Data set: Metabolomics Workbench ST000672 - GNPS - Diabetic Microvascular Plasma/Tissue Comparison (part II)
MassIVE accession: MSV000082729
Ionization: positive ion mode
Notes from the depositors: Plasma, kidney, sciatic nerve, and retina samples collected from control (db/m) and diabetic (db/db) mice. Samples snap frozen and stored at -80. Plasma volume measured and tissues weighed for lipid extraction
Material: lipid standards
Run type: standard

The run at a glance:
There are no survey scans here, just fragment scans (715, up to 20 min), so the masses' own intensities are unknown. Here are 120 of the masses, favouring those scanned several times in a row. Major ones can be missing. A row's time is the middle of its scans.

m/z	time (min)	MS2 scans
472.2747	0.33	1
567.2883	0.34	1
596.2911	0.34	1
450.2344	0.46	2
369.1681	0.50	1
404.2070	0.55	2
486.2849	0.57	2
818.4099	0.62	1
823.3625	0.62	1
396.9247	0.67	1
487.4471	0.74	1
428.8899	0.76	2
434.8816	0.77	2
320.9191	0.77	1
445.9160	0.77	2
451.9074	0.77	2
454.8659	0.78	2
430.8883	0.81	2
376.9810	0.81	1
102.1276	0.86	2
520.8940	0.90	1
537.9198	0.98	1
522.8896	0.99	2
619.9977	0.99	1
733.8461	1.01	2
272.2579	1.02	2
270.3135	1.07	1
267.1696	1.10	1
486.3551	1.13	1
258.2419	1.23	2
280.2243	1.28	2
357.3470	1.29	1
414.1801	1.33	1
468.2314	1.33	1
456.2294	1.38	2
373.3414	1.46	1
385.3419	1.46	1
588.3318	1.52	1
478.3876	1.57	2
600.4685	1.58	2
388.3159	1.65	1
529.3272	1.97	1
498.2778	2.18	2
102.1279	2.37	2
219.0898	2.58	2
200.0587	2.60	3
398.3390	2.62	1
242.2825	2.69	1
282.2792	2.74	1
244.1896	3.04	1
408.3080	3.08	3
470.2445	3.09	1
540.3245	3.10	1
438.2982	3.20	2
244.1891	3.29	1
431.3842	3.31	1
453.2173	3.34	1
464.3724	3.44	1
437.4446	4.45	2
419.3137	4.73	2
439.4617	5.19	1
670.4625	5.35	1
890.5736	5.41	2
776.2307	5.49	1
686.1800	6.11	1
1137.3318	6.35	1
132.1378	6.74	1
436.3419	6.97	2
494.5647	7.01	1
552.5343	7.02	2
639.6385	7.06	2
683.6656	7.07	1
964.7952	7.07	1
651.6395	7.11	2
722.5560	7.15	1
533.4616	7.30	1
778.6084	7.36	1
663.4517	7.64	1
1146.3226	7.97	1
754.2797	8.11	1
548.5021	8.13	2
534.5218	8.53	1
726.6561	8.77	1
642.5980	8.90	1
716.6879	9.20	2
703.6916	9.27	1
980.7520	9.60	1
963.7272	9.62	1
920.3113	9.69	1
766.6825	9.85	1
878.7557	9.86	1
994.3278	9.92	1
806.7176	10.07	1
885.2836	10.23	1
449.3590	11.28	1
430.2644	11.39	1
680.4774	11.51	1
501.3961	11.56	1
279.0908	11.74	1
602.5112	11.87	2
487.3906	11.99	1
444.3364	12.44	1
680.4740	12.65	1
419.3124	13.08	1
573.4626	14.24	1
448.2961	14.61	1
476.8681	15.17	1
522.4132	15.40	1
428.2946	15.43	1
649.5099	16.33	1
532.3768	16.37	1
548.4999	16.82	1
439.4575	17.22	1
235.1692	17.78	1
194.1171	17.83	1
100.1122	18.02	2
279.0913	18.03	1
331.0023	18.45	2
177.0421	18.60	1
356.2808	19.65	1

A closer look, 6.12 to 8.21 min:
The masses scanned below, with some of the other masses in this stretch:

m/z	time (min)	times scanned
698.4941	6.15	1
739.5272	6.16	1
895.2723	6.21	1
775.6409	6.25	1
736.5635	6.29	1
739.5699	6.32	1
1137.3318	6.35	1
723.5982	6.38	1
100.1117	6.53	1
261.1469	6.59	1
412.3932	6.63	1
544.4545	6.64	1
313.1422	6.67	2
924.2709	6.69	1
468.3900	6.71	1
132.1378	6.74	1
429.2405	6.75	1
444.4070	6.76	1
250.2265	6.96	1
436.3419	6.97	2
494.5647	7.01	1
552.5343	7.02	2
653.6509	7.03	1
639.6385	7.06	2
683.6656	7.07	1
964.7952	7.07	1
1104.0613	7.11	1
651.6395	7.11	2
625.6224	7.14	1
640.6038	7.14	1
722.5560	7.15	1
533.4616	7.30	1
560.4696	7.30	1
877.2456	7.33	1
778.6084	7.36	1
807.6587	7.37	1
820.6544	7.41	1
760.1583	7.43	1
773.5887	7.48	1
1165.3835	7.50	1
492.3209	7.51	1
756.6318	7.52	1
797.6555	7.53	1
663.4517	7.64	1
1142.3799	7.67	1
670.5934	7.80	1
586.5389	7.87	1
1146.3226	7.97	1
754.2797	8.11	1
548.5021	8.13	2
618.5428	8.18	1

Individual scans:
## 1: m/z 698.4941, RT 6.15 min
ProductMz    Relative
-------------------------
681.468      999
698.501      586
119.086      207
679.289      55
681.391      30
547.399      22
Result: Tentative composition C42H68NO7+. Estimated probability 0.58.
Chance of each structure for C42H64O7 [M+NH4]+: CCCCCCCCCCCCCCCCCC(=O)OCC(O)C1OC(c2ccc(C)c(C)c2)OC2COC(c3ccc(C)c(C)c3)OC21, p=0.14 | other, p=0.86
Assigned peaks: 119.086 C9H11+ | 681.468 C42H65O7+ | 698.501 C42H68NO7+ (precursor)

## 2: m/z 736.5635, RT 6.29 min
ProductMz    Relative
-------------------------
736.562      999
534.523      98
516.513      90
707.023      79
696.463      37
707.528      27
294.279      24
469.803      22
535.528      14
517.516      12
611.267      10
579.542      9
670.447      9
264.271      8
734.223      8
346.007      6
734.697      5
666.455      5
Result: Likely the lipid HexCer 35:1;O2 (C41H79NO8, [M+Na]+). This ion alone may not settle the call. Estimated probability 0.74.
Assigned peaks: 264.271 C18H34N+ | 579.542 C39H72NaO+ | 736.562 C41H79NNaO8+ (precursor)

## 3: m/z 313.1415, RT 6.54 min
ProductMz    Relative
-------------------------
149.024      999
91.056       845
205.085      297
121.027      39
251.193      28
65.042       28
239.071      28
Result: Likely Benzyl butyl phthalate, CCCCOC(=O)c1ccccc1C(=O)OCc1ccccc1 or a close isomer (C19H20O4, [M+H]+). Estimated probability 0.81. Likely class: Benzene and substituted derivatives.
Chance of each structure for C19H20O4 [M+H]+: Benzyl butyl phthalate, CCCCOC(=O)c1ccccc1C(=O)OCc1ccccc1, p=0.45 | other, p=0.55
Assigned peaks: 91.056 C7H7+ | 149.024 C8H5O3+ | 205.085 C12H13O3+

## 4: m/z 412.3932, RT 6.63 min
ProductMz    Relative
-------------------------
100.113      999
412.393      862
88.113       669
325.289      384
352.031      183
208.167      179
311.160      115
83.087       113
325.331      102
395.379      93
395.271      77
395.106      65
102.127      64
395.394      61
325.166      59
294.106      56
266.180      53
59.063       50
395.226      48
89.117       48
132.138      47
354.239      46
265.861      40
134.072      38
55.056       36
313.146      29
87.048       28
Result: Formula candidates: C29H50N+ 0.62. Assuming C29H50N+: peaks explained: 325.289 C24H37+, 102.127 C6H16N+, 100.113 C6H14N+, 88.113 C5H14N+, 83.087 C6H11+.

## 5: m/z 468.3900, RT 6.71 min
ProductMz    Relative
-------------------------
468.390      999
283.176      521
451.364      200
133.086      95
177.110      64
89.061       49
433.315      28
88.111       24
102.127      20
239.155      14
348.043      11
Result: [M+NH4]+ of C24H50O7; a weak lead is Hexaethylene glycol monododecyl ether, CCCCCCCCCCCCOCCOCCOCCOCCOCCOCCO or something close to it. Estimated probability 0.51. Likely class: Organooxygen compounds.
Chance of each structure for C24H50O7 [M+NH4]+: Hexaethylene glycol monododecyl ether, CCCCCCCCCCCCOCCOCCOCCOCCOCCOCCO, p=0.27 | CCCCCCCCCCC(C)OCCOCCOCCOCCOCCOCCO (in silico), p=0.04 | CCCCCCCC(CCCC)OCCOCCOCCOCCOCCOCCO, p=0.03 | other, p=0.66
Assigned peaks: 283.176 C12H27O7+ | 451.364 C24H51O7+ | 468.390 C24H54NO7+ (precursor)

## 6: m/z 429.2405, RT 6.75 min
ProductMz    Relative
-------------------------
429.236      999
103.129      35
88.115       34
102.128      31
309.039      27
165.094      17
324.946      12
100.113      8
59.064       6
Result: Small ions: 102.128 C6H16N+, 100.113 C6H14N+.

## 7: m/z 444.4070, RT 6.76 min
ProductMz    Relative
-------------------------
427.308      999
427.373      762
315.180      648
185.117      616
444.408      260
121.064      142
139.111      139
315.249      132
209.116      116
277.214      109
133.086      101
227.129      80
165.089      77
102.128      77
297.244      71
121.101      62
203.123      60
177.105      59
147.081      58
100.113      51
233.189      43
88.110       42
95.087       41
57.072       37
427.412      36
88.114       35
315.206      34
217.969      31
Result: Likely formula C26H50O4 ([M+NH4]+, ion C26H54NO4+).

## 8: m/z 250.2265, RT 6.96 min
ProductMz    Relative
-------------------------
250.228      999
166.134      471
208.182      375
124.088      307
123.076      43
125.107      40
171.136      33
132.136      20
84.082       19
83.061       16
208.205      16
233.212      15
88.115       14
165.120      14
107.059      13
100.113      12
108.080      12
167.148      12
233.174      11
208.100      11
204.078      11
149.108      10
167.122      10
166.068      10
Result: Likely formula C15H27N3 ([M+H]+, ion C15H28N3+). Estimated probability 0.86.
Assigned peaks: 84.082 C5H10N+ | 124.088 C6H10N3+ | 125.107 C7H13N2+ | 166.134 C9H16N3+ | 208.182 C12H22N3+ | 250.228 C15H28N3+ (precursor)

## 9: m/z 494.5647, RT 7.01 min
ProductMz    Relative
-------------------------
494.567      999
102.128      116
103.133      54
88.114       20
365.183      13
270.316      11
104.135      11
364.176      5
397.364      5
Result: Tentative composition C34H72N+. Estimated probability 0.81.
Assigned peaks: 88.114 C5H14N+ | 102.128 C6H16N+ | 270.316 C18H40N+ | 494.567 C34H72N+ (precursor)

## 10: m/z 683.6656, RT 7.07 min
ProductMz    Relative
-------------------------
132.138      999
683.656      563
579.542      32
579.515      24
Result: Small ions: 132.138 C7H18NO+. Formula candidates: C42H87N2O4+ 0.44.

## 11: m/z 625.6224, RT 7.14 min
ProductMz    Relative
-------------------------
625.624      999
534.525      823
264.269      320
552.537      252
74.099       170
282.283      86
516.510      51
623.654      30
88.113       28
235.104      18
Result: Formula candidates: C39H81N2O3+ 0.16.

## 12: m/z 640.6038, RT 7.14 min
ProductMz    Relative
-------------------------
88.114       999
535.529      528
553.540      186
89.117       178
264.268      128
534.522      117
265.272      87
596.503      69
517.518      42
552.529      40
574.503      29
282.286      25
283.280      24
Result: Formula candidates: C43H78NO2+ 0.57. Assuming C43H78NO2+: assigned ions: 553.540 C39H69O+, 535.529 C39H67+, 534.522 C35H68NO2+, 264.268 C18H34N+.

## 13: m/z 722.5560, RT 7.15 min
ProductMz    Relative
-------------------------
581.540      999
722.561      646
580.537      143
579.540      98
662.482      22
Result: Mass differences fit C2H8NO4P to 581.540. Formula candidates: C42H76NO8+ 0.20.

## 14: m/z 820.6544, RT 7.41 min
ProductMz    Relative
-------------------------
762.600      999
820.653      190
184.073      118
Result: Tentative composition C49H91NO6P+. This ion alone may not settle the call. Estimated probability 0.60.
Assigned peaks: 184.073 C5H15NO4P+ | 820.653 C49H91NO6P+ (precursor)

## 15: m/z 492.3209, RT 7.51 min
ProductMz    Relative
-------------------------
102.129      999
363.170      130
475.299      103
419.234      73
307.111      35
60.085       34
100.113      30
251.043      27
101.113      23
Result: Mass differences fit NH3 to 475.299. Small ions: 102.129 C6H16N+. Formula candidates: C30H42N3O3+ 0.10.

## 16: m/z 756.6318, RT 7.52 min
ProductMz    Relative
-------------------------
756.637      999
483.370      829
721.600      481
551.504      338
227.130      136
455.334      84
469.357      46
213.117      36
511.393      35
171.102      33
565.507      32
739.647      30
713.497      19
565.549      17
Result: Tentative composition C44H86NO8+.
Assigned peaks: 171.102 C9H15O3+ | 455.334 C26H47O6+ | 469.357 C27H49O6+ | 483.370 C28H51O6+ | 551.504 C35H67O4+ | 721.600 C44H81O7+ | 756.637 C44H86NO8+ (precursor)

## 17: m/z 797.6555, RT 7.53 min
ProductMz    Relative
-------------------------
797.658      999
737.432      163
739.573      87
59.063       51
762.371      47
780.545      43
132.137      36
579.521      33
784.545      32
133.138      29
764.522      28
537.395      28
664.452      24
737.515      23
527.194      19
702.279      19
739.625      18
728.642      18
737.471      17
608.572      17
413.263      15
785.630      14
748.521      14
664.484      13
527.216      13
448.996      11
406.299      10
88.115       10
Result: Tentative composition C46H89N2O8+. This ion alone may not settle the call.

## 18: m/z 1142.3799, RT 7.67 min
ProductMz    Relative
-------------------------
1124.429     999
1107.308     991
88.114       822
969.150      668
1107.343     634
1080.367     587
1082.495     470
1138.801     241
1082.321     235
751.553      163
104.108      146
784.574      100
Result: Mass differences fit H2O + NH3 to 1107.343. Small ions: 104.108 C5H14NO+, 88.114 C5H14N+.

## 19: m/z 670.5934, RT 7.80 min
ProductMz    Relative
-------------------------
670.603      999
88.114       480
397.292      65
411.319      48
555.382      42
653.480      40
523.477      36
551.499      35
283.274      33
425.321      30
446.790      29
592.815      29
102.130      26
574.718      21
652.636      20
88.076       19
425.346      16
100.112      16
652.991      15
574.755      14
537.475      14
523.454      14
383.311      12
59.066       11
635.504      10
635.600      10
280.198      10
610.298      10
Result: Tentative composition C40H80NO6+. This ion alone may not settle the call.

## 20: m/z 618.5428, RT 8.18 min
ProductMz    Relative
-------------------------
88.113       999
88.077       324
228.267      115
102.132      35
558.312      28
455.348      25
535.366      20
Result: Tentative composition C37H73NNaO4+. This ion alone may not settle the call. Estimated probability 0.88.
Assigned peaks: 88.077 C4H10NO+ | 88.113 C5H14N+ | 228.267 C15H34N+

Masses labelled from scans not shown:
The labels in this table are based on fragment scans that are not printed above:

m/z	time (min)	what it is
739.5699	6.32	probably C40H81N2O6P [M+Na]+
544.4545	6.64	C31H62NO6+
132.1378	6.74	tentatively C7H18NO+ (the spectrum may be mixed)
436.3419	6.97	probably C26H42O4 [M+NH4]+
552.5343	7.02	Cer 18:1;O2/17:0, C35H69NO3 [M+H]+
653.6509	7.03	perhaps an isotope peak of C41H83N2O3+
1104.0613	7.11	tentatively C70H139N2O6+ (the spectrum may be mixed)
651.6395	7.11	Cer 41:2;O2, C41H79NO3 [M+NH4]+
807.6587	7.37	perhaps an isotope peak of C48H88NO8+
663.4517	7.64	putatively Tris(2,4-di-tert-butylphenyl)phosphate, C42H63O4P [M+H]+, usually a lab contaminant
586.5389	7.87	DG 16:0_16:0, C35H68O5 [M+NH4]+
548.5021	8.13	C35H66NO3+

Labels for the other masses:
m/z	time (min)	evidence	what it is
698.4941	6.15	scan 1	tentatively C42H68NO7+
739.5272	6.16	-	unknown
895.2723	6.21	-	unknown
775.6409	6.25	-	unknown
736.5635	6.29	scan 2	likely HexCer 35:1;O2, C41H79NO8 [M+Na]+
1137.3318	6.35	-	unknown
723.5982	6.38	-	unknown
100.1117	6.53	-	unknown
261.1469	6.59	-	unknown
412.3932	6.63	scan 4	unknown
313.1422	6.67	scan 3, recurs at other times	likely Benzyl butyl phthalate or an isomer, C19H20O4 [M+H]+, usually a lab contaminant (perhaps background, or a peak's tail)
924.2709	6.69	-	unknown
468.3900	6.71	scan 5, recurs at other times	tentatively Hexaethylene glycol monododecyl ether or an isomer, C24H50O7 [M+NH4]+, usually a lab contaminant (perhaps background, or a peak's tail)
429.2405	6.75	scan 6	unknown
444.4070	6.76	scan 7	probably C26H50O4 [M+NH4]+
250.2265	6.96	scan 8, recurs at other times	probably C15H27N3 [M+H]+ (perhaps background, or a peak's tail)
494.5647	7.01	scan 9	tentatively C34H72N+
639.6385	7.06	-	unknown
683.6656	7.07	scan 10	unknown
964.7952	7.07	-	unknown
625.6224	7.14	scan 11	unknown
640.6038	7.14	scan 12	unknown
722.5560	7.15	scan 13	unknown
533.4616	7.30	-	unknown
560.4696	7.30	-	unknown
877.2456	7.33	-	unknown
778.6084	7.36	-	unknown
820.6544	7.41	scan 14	tentatively C49H91NO6P+
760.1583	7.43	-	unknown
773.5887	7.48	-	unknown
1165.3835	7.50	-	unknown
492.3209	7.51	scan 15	unknown
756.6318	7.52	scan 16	tentatively C44H86NO8+
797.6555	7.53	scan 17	tentatively C46H89N2O8+
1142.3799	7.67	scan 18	unknown
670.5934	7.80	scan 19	tentatively C40H80NO6+
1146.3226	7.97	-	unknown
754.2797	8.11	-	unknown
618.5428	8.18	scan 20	tentatively C37H73NNaO4+